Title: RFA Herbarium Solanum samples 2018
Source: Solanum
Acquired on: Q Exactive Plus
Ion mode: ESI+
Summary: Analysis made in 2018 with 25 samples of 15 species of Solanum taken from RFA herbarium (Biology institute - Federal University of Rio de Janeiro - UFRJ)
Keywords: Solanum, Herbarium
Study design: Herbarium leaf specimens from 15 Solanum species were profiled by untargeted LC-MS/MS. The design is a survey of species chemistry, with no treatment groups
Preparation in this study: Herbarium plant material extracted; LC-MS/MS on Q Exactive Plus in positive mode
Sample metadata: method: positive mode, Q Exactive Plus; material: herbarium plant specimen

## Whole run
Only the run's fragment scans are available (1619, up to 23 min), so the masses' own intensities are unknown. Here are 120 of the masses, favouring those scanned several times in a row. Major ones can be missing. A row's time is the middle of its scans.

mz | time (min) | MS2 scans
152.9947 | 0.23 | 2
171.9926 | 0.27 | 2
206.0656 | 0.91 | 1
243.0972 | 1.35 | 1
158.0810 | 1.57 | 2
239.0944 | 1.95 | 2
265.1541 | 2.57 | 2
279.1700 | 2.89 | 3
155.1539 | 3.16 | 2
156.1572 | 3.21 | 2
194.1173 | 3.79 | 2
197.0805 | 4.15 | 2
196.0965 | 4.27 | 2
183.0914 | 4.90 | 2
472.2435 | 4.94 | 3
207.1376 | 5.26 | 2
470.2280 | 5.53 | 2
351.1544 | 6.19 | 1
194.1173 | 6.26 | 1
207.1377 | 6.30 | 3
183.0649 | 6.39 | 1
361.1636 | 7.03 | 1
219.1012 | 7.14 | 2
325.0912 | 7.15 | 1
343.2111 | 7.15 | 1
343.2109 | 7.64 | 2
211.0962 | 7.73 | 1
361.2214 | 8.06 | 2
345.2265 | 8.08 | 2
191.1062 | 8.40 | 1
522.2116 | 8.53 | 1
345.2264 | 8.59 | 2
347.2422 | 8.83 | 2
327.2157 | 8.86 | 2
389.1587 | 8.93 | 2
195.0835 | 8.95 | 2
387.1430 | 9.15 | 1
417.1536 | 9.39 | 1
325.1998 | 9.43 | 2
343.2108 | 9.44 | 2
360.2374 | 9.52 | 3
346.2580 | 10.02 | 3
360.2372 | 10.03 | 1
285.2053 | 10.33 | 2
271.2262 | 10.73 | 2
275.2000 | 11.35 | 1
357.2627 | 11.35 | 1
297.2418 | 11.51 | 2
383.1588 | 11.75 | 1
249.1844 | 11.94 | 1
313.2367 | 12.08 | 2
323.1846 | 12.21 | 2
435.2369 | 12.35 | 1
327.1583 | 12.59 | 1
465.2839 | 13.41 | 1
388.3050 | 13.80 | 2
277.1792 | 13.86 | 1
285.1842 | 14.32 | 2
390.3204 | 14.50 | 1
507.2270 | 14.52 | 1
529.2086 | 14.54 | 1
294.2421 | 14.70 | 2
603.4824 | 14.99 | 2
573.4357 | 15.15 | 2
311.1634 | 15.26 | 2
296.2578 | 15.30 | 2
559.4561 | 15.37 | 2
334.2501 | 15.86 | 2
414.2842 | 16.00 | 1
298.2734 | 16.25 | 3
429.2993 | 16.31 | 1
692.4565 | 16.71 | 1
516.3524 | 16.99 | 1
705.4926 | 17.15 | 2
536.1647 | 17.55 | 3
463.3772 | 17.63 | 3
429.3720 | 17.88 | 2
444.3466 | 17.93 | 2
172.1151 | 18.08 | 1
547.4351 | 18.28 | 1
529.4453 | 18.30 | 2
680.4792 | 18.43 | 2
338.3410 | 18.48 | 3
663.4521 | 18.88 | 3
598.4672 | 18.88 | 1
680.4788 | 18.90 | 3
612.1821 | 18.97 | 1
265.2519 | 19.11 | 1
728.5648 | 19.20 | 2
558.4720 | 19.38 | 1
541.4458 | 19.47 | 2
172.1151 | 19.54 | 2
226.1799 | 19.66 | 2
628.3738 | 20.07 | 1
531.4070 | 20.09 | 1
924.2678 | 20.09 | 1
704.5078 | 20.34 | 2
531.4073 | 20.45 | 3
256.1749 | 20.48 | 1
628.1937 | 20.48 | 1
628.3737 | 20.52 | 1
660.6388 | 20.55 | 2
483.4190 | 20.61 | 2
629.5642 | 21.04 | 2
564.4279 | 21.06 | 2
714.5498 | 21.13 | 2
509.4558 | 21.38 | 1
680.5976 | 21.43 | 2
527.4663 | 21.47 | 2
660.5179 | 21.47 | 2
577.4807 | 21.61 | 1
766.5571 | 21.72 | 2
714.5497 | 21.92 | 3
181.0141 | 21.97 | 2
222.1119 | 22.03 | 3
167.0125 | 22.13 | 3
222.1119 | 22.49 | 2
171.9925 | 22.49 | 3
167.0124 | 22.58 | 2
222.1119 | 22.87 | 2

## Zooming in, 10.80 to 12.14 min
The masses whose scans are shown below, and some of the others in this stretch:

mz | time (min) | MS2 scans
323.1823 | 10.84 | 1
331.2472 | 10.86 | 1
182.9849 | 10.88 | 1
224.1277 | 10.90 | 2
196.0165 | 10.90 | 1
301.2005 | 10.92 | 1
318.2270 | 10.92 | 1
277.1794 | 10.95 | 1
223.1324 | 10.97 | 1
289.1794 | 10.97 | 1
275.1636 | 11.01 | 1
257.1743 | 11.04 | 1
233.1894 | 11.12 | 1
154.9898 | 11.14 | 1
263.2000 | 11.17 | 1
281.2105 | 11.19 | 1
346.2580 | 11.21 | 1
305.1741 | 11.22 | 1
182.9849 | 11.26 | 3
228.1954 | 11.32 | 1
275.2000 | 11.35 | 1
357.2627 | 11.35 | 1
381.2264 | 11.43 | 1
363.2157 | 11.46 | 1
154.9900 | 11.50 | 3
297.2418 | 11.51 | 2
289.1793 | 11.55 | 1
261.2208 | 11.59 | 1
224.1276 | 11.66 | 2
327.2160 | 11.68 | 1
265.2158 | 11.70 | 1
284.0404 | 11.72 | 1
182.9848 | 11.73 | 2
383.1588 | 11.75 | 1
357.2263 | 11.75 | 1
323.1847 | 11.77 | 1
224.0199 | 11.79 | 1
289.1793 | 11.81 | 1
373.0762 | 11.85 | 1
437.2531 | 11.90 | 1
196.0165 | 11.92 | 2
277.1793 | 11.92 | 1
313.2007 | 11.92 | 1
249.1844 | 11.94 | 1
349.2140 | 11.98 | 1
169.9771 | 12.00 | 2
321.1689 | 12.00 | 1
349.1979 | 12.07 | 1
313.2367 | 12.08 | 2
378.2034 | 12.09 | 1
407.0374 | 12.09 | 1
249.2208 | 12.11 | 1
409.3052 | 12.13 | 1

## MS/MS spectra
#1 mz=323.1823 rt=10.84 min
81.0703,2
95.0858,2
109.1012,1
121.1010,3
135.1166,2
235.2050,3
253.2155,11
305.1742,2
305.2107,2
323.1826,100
Ion formula probably C16H28NaO5+. This ion alone may not settle the call.

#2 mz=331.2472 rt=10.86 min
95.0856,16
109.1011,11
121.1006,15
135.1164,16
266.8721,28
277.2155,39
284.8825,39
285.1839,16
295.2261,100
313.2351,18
Ion formula C18H35O5+; adduct and structure open.
Peak assignments: 95.0856: C7H11+ | 109.1011: C8H13+ | 121.1006: C9H13+ | 135.1164: C10H15+ | 277.2155: C18H29O2+ loss of 3 H2O | 295.2261: C18H31O3+ loss of 2 H2O

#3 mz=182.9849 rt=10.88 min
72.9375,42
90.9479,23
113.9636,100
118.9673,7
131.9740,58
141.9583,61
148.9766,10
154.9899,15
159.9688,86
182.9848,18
Likely inorganic or metal-containing ion.

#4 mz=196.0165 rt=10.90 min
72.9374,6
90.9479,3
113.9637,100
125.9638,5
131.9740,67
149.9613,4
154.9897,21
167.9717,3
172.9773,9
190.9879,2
Likely inorganic or metal-containing ion.

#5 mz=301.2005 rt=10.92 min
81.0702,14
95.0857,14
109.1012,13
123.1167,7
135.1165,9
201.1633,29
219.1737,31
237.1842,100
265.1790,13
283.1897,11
Likely formula C16H28O5 ([M+H]+, ion C16H29O5+).
Possible structures for C16H28O5 [M+H]+ (probability): O=C(O)CCCCCCCC(=O)CCCCCCC(=O)O (in silico), p=0.11 | none of these, p=0.89
Peak assignments: 81.0702: C6H9+ | 95.0857: C7H11+ | 109.1012: C8H13+ loss of C8H16O5 | 123.1167: C9H15+ loss of C7H14O5 | 135.1165: C10H15+ loss of C6H14O5 | 201.1633: C15H21+ | 219.1737: C15H23O+ | 237.1842: C15H25O2+ loss of CH2O2 + H2O | 265.1790: C16H25O3+ loss of 2 H2O | 283.1897: C16H27O4+ loss of H2O

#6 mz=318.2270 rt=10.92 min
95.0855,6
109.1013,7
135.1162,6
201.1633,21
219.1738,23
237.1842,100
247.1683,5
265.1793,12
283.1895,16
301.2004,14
Elutes with scan 5, and together they fit one molecule, C16H28O5, as [M+H]+ there and [M+NH4]+ here. That would make the ion C16H32NO5+.
Peak assignments: 95.0855: C7H11+ | 109.1013: C8H13+ | 135.1162: C10H15+ | 201.1633: C15H21+ | 219.1738: C15H23O+ | 237.1842: C15H25O2+ | 247.1683: C16H23O2+ | 265.1793: C16H25O3+ loss of 2 H2O + NH3 | 283.1895: C16H27O4+ loss of H2O + NH3 | 301.2004: C16H29O5+ loss of NH3

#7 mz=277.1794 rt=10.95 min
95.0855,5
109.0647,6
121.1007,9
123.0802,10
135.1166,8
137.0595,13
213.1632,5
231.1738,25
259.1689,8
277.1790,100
[M+H]+ of C17H24O3; best candidate, uncertain: 13-Keto-8(14)-Podocarpen-18-oic acid, CC1(C(=O)O)CCCC2(C)C3CCC(=O)C=C3CCC12.
Possible structures for C17H24O3 [M+H]+ (probability): 13-Keto-8(14)-Podocarpen-18-oic acid, CC1(C(=O)O)CCCC2(C)C3CCC(=O)C=C3CCC12, p=0.56 | CC1(C(=O)O)CCC2C(CCC3=CC(=O)CCC32C)C1, p=0.04 | CC(C)=C1CC(C)(C(=O)O)C23CCCC12CC(=O)CC3, p=0.03 | none of these, p=0.37
Peak assignments: 95.0855: C7H11+ loss of C10H14O3 | 109.0647: C7H9O+ loss of C10H16O2 | 121.1007: C9H13+ loss of C8H12O3 | 123.0802: C8H11O+ loss of C9H14O2 | 135.1166: C10H15+ loss of C7H10O3 | 137.0595: C8H9O2+ loss of C9H16O | 213.1632: C16H21+ loss of CH2O2 + H2O | 231.1738: C16H23O+ loss of CH2O2 | 259.1689: C17H23O2+ loss of H2O | 277.1790: C17H25O3+ (precursor)

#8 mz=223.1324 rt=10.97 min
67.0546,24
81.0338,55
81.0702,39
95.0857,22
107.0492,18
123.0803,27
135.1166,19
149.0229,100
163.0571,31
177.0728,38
Likely formula C13H18O3 ([M+H]+, ion C13H19O3+).
Peak assignments: 67.0546: C5H7+ loss of C8H12O3 | 81.0338: C5H5O+ loss of C8H14O2 | 81.0702: C6H9+ loss of C7H10O3 | 95.0857: C7H11+ loss of C6H8O3 | 107.0492: C7H7O+ loss of C6H12O2 | 123.0803: C8H11O+ loss of C5H8O2 | 135.1166: C10H15+ loss of C3H4O3

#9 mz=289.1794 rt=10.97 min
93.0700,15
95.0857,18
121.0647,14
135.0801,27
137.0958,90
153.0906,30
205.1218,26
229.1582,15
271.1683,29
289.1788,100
Ion formula C18H25O3+; adduct and structure open.
Peak assignments: 93.0700: C7H9+ loss of C11H16O3 | 95.0857: C7H11+ loss of C11H14O3 | 121.0647: C8H9O+ loss of C10H16O2 | 135.0801: C9H11O+ loss of C9H14O2 | 137.0958: C9H13O+ loss of C9H12O2 | 153.0906: C9H13O2+ loss of C9H12O | 205.1218: C13H17O2+ loss of C5H8O | 229.1582: C16H21O+ loss of C2H4O2 | 271.1683: C18H23O2+ loss of H2O | 289.1788: C18H25O3+ (precursor)

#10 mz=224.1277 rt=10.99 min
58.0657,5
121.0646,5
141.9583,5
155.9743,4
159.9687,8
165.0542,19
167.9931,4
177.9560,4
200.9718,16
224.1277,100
Ion formula probably C12H18NO3+.

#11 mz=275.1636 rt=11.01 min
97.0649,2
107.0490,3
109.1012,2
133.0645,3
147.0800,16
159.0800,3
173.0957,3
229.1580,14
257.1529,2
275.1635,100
[M+H]+ of C17H22O3; best candidate, uncertain: Podocarpic acid, CC1(C(=O)O)CCCC2(C)c3cc(O)ccc3CCC12. Class: Prenol lipids.
Possible structures for C17H22O3 [M+H]+ (probability): Podocarpic acid, CC1(C(=O)O)CCCC2(C)c3cc(O)ccc3CCC12, p=0.62 | 13-Hydroxy-8,11,13-podocarpatrien-18-oic acid, CC1(C(=O)O)CCCC2(C)c3ccc(O)cc3CCC12, p=0.09 | CC12CCC(=O)C=C1CCC1C2=CCCC1(C)C(=O)O, p=0.07 | none of these, p=0.22
Peak assignments: 97.0649: C6H9O+ loss of C11H14O2 | 107.0490: C7H7O+ loss of C10H16O2 | 109.1012: C8H13+ loss of C9H10O3 | 133.0645: C9H9O+ loss of C8H14O2 | 147.0800: C10H11O+ loss of C7H12O2 | 159.0800: C11H11O+ loss of C6H12O2 | 173.0957: C12H13O+ loss of C5H10O2 | 229.1580: C16H21O+ loss of CH2O2 | 257.1529: C17H21O2+ loss of H2O | 275.1635: C17H23O3+ (precursor)

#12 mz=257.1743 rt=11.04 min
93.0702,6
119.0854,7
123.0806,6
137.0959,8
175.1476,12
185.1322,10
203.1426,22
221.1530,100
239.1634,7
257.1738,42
Ion formula C14H25O4+; adduct and structure open.
Peak assignments: 93.0702: C7H9+ loss of C7H16O4 | 119.0854: C9H11+ | 123.0806: C8H11O+ loss of C6H14O3 | 137.0959: C9H13O+ loss of C5H12O3 | 175.1476: C13H19+ | 185.1322: C14H17+ | 203.1426: C14H19O+ loss of 3 H2O | 221.1530: C14H21O2+ loss of 2 H2O | 239.1634: C14H23O3+ loss of H2O | 257.1738: C14H25O4+ (precursor)

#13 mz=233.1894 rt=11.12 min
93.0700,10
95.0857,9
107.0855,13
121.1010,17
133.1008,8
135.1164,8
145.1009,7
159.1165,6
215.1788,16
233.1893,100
Ion formula C16H25O+; adduct and structure open.
Peak assignments: 93.0700: C7H9+ loss of C9H16O | 95.0857: C7H11+ loss of C9H14O | 107.0855: C8H11+ loss of C8H14O | 121.1010: C9H13+ loss of C7H12O | 133.1008: C10H13+ loss of C6H12O | 135.1164: C10H15+ loss of C6H10O | 145.1009: C11H13+ loss of C5H12O | 159.1165: C12H15+ loss of C4H10O | 215.1788: C16H23+ loss of H2O | 233.1893: C16H25O+ (precursor)

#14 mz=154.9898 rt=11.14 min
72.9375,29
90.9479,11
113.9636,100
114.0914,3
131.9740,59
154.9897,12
Likely inorganic or metal-containing ion.

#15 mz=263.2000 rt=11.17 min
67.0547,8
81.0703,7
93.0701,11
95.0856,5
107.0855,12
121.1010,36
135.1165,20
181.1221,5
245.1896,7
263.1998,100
Ion formula C17H27O2+; adduct and structure open.
Peak assignments: 67.0547: C5H7+ loss of C12H20O2 | 81.0703: C6H9+ loss of C11H18O2 | 93.0701: C7H9+ loss of C10H18O2 | 95.0856: C7H11+ loss of C10H16O2 | 107.0855: C8H11+ loss of C9H16O2 | 121.1010: C9H13+ loss of C8H14O2 | 135.1165: C10H15+ loss of C7H12O2 | 181.1221: C11H17O2+ loss of C6H10 | 245.1896: C17H25O+ loss of H2O | 263.1998: C17H27O2+ (precursor)

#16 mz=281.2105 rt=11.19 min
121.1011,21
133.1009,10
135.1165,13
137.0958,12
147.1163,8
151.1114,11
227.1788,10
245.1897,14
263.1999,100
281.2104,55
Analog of FA 18:2;O; mass difference -16.0313, -CH4. So [M+H]+ of C17H28O3. Treat the relationship as a lead only.
Peak assignments: 121.1011: C9H13+ loss of C8H16O3 | 133.1009: C10H13+ loss of C7H16O3 | 135.1165: C10H15+ loss of C7H14O3 | 137.0958: C9H13O+ loss of C8H16O2 | 147.1163: C11H15+ loss of C6H14O3 | 151.1114: C10H15O+ loss of C7H14O2 | 227.1788: C17H23+ loss of 3 H2O | 245.1897: C17H25O+ loss of 2 H2O | 263.1999: C17H27O2+ loss of H2O | 281.2104: C17H29O3+ (precursor)

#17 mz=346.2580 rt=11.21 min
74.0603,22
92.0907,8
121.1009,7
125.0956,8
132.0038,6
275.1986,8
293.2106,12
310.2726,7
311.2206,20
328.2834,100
Ion formula probably C18H36NO5+.

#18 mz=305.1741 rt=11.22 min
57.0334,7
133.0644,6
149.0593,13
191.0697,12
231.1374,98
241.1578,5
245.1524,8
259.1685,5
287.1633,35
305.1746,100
Ion formula C18H25O4+; adduct and structure open.
Peak assignments: 57.0334: C3H5O+ | 133.0644: C9H9O+ loss of C9H16O3 | 149.0593: C9H9O2+ loss of C9H16O2 | 191.0697: C11H11O3+ loss of C7H14O | 231.1374: C15H19O2+ loss of C3H6O2 | 241.1578: C17H21O+ loss of CH2O2 + H2O | 245.1524: C16H21O2+ loss of C2H4O2 | 259.1685: C17H23O2+ loss of CH2O2 | 287.1633: C18H23O3+ loss of H2O | 305.1746: C18H25O4+ (precursor)

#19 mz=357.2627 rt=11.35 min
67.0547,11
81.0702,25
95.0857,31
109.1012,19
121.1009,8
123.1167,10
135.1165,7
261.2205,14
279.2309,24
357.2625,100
Level 3: related to FA 18:1;O2, with +C2H2O (+42.0106 Da). That gives C20H36O5 ([M+H]+). The link is tentative.
Peak assignments: 67.0547: C5H7+ | 81.0702: C6H9+ | 95.0857: C7H11+ | 109.1012: C8H13+ | 121.1009: C9H13+ | 123.1167: C9H15+ | 135.1165: C10H15+ | 261.2205: C18H29O+ | 279.2309: C18H31O2+ loss of C2H6O3 | 357.2625: C20H37O5+ (precursor)

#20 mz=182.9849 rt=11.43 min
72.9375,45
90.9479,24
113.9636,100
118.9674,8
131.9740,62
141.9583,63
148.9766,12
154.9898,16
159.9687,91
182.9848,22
Likely inorganic or metal-containing ion.

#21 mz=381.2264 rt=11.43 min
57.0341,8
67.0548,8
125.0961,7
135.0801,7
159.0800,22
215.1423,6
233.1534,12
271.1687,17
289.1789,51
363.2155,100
A weak lead: MG 18:5;O2, C21H32O6, [M+H]+.
Peak assignments: 57.0341: C3H5O+ | 67.0548: C5H7+ | 125.0961: C8H13O+ | 135.0801: C9H11O+ | 159.0800: C11H11O+ | 215.1423: C15H19O+ loss of C6H14O5 | 233.1534: C15H21O2+ loss of C6H12O4 | 271.1687: C18H23O2+ | 289.1789: C18H25O3+ loss of C3H8O3 | 363.2155: C21H31O5+ loss of H2O

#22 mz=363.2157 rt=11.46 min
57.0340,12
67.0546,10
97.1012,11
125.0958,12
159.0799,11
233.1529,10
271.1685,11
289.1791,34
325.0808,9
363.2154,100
Elutes with scan 21, and together they fit one molecule, C21H32O6, as [M+H]+ there and [M+H-H2O]+ here. The ion is then C21H31O5+.
Peak assignments: 57.0340: C3H5O+ | 67.0546: C5H7+ | 97.1012: C7H13+ | 125.0958: C8H13O+ | 159.0799: C11H11O+ | 233.1529: C15H21O2+ loss of C6H10O3 | 271.1685: C18H23O2+ loss of C3H8O3 | 289.1791: C18H25O3+ loss of C3H6O2 | 363.2154: C21H31O5+ (precursor)

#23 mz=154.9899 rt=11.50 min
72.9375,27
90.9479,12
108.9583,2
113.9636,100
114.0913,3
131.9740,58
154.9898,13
Likely inorganic or metal-containing ion.

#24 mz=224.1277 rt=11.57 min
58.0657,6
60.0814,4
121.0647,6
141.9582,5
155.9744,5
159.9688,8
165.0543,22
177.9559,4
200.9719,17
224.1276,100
Ion formula probably C12H18NO3+.

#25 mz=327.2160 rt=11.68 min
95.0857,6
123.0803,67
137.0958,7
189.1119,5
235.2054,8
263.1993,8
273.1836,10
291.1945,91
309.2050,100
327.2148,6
Ion formula C18H31O5+; adduct and structure open.
Peak assignments: 95.0857: C7H11+ | 123.0803: C8H11O+ | 137.0958: C9H13O+ loss of C9H18O4 | 189.1119: C9H17O4+ loss of C9H14O | 235.2054: C16H27O+ loss of C2H4O4 | 263.1993: C17H27O2+ loss of CH2O2 + H2O | 273.1836: C18H25O2+ loss of 3 H2O | 291.1945: C18H27O3+ loss of 2 H2O | 309.2050: C18H29O4+ loss of H2O | 327.2148: C18H31O5+ (precursor)

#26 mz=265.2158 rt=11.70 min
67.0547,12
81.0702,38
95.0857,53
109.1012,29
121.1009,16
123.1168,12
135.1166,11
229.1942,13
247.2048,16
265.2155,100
Ion formula C17H29O2+; adduct and structure open. Class: Fatty Acyls.
Peak assignments: 67.0547: C5H7+ loss of C12H22O2 | 81.0702: C6H9+ loss of C11H20O2 | 95.0857: C7H11+ loss of C10H18O2 | 109.1012: C8H13+ loss of C9H16O2 | 121.1009: C9H13+ loss of C8H16O2 | 123.1168: C9H15+ loss of C8H14O2 | 135.1166: C10H15+ loss of C7H14O2 | 229.1942: C17H25+ loss of 2 H2O | 247.2048: C17H27O+ loss of H2O | 265.2155: C17H29O2+ (precursor)

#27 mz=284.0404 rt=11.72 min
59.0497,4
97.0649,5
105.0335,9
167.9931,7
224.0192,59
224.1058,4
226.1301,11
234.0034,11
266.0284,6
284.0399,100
Likely COC(=O)C(C)(O)CSc1nc2ccccc2s1 (C12H13NO3S2, [M+H]+). Class: Benzothiazoles.
Possible structures for C12H13NO3S2 [M+H]+ (probability): COC(=O)C(C)(O)CSc1nc2ccccc2s1, p=0.75 | none of these, p=0.25
Peak assignments: 59.0497: C3H7O+ | 97.0649: C6H9O+ loss of C6H5NO2S2 | 105.0335: C7H5O+ loss of C5H9NO2S2 | 167.9931: C7H6NS2+ loss of C5H8O3 | 224.0192: C10H10NOS2+ loss of C2H4O2 | 234.0034: C11H8NOS2+ | 284.0399: C12H14NO3S2+ (precursor)

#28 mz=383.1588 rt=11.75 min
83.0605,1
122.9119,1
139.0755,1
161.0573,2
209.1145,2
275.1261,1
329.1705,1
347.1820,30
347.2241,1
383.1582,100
Ion formula probably C18H29ClNaO5+.
Peak assignments: 161.0573: C8H10NaO2+ | 209.1145: C10H18NaO3+ loss of C8H11ClO2 | 347.1820: C18H28NaO5+ loss of HCl | 383.1582: C18H29ClNaO5+ (precursor)

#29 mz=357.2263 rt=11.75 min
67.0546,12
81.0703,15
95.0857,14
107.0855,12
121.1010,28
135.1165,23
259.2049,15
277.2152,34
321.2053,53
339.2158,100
Likely formula C19H32O6 ([M+H]+, ion C19H33O6+).
Peak assignments: 67.0546: C5H7+ | 81.0703: C6H9+ | 95.0857: C7H11+ | 107.0855: C8H11+ | 121.1010: C9H13+ | 135.1165: C10H15+ | 259.2049: C18H27O+ | 277.2152: C18H29O2+ loss of CH4O4 | 321.2053: C19H29O4+ loss of 2 H2O | 339.2158: C19H31O5+ loss of H2O

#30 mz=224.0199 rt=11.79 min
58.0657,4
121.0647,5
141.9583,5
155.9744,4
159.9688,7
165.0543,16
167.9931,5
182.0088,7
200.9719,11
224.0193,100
Ion formula C10H10NOS2+; adduct and structure open.

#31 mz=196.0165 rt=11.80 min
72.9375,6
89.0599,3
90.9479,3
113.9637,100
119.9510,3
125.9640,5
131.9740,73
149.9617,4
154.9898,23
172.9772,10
Likely inorganic or metal-containing ion.

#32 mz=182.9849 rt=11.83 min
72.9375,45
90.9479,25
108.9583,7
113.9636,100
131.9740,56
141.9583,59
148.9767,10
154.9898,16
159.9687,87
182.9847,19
Likely inorganic or metal-containing ion.

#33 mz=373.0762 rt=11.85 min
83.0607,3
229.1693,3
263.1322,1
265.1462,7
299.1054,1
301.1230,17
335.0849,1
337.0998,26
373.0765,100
Neutral losses: HCl to 337.0998. By mass alone: 83.0607 C4H7N2+.

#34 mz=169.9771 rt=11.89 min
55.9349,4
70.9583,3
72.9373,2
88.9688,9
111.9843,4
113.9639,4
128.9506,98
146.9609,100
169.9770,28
Likely inorganic or metal-containing ion.

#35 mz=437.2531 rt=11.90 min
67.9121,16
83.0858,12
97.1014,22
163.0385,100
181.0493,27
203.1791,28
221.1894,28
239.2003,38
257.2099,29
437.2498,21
By mass alone: 97.1014 C7H13+, 83.0858 C6H11+. Ranked ion formulas (unconfirmed): C24H37O7+ 0.40.

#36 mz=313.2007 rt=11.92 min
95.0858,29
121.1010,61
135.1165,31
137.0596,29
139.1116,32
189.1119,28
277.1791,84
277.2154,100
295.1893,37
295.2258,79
Neutral losses: H2O to 295.1893, 2 H2O to 277.1791. By mass alone: 139.1116 C9H15O+, 137.0596 C8H9O2+, 135.1165 C10H15+, 121.1010 C9H13+, 95.0858 C7H11+.

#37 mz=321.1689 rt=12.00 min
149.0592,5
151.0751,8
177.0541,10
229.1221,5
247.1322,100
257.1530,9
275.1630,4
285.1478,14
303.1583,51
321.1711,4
Ion formula C18H25O5+; adduct and structure open.
Peak assignments: 149.0592: C9H9O2+ loss of C9H16O3 | 151.0751: C9H11O2+ loss of C9H14O3 | 177.0541: C10H9O3+ loss of C8H16O2 | 229.1221: C15H17O2+ loss of C3H8O3 | 247.1322: C15H19O3+ loss of C3H6O2 | 257.1530: C17H21O2+ loss of CH2O2 + H2O | 285.1478: C18H21O3+ loss of 2 H2O | 303.1583: C18H23O4+ loss of H2O | 321.1711: C18H25O5+ (precursor)

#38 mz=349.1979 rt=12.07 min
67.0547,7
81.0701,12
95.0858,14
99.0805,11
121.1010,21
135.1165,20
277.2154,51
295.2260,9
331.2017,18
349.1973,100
Likely formula C18H30O5 ([M+Na]+, ion C18H30NaO5+).
Peak assignments: 67.0547: C5H7+ | 81.0701: C6H9+ | 95.0858: C7H11+ | 99.0805: C6H11O+ | 121.1010: C9H13+ | 135.1165: C10H15+ | 349.1973: C18H30NaO5+ (precursor)

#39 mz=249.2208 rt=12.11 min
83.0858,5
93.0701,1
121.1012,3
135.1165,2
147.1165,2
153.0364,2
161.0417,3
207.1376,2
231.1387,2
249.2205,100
Ion formula C17H29O+; adduct and structure open.
Possible structures for C17H28O [M+H]+ (probability): CC1(C)CCCC2(C)C(C=CCO)C3CCC2C31, p=0.14 | CC1(C)CCCC2(C)C1CCC1(O)C=CCCC12, p=0.08 | CC1(C)CCCC2(C)C3CC=CC(O)C3CCC12, p=0.07 | none of these, p=0.71
Peak assignments: 83.0858: C6H11+ loss of C11H18O | 93.0701: C7H9+ loss of C10H20O | 121.1012: C9H13+ loss of C8H16O | 135.1165: C10H15+ loss of C7H14O | 147.1165: C11H15+ loss of C6H14O | 249.2205: C17H29O+ (precursor)

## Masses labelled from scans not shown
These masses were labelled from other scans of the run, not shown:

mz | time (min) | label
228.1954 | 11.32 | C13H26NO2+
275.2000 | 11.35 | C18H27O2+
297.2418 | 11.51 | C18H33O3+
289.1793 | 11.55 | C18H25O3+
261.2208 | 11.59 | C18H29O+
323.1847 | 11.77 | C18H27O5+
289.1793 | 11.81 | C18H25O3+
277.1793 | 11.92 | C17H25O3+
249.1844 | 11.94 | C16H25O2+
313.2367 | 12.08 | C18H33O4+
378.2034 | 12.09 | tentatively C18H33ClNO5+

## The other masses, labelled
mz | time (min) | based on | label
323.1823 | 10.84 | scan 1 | tentatively C16H28NaO5+
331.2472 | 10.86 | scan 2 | C18H35O5+
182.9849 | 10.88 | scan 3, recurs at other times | probably an inorganic or metal-containing ion (perhaps background, or a peak's tail)
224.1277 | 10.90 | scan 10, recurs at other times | tentatively C12H18NO3+ (perhaps background, or a peak's tail)
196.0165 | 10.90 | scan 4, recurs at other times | probably an inorganic or metal-containing ion (perhaps background, or a peak's tail)
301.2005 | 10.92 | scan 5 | probably C16H28O5 [M+H]+
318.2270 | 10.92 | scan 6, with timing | probably [M+NH4]+ of the molecule that gives 301.2005 (C16H28O5)
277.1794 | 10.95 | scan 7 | tentatively 13-Keto-8(14)-Podocarpen-18-oic acid, C17H24O3 [M+H]+
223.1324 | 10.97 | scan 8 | probably C13H18O3 [M+H]+
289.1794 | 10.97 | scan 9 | C18H25O3+
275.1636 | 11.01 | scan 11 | tentatively Podocarpic acid, C17H22O3 [M+H]+
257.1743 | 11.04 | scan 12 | C14H25O4+
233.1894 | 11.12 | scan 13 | C16H25O+
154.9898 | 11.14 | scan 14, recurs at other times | probably an inorganic or metal-containing ion (perhaps background, or a peak's tail)
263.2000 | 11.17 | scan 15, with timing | probably [M+H-H2O]+ of the molecule that gives 281.2105 (C17H28O3)
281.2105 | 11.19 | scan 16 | probably C17H28O3 [M+H]+
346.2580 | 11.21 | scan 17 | tentatively C18H36NO5+
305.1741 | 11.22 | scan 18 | C18H25O4+
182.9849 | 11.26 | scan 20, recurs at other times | probably an inorganic or metal-containing ion (perhaps background, or a peak's tail)
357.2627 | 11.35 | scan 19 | probably C20H36O5 [M+H]+
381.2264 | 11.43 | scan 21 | tentatively MG 18:5;O2, C21H32O6 [M+H]+
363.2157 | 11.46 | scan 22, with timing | probably [M+H-H2O]+ of the molecule that gives 381.2264 (tentatively MG 18:5;O2)
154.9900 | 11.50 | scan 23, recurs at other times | probably an inorganic or metal-containing ion (perhaps background, or a peak's tail)
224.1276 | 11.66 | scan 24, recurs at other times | tentatively C12H18NO3+ (perhaps background, or a peak's tail)
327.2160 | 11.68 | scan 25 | C18H31O5+
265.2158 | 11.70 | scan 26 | C17H29O2+
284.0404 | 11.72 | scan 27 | likely COC(=O)C(C)(O)CSc1nc2ccccc2s1, C12H13NO3S2 [M+H]+
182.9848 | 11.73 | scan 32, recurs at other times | probably an inorganic or metal-containing ion (perhaps background, or a peak's tail)
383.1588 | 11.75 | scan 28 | tentatively C18H29ClNaO5+
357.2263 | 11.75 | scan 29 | probably C19H32O6 [M+H]+
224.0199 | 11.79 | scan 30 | probably C10H10NOS2+
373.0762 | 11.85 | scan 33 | no label
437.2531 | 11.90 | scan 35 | no label
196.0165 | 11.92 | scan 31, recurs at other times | probably an inorganic or metal-containing ion (perhaps background, or a peak's tail)
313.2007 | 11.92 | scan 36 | no label
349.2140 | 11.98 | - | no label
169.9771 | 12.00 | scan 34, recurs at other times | probably an inorganic or metal-containing ion (perhaps background, or a peak's tail)
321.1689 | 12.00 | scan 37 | C18H25O5+
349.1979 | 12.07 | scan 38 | probably C18H30O5 [M+Na]+
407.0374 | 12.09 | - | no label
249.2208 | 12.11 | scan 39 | C17H29O+
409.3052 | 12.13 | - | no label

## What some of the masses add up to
- At 10.92 min, 2 masses probably come from one molecule, C16H28O5: 301.2005 [M+H]+ and 318.2270 [M+NH4]+.
- At 11.19 min, 2 masses probably come from one molecule, C17H28O3: 281.2105 [M+H]+ and 263.2000 [M+H-H2O]+.
- At 11.43 min, 2 masses probably come from one molecule, tentatively MG 18:5;O2 (C21H32O6): 381.2264 [M+H]+ and 363.2157 [M+H-H2O]+.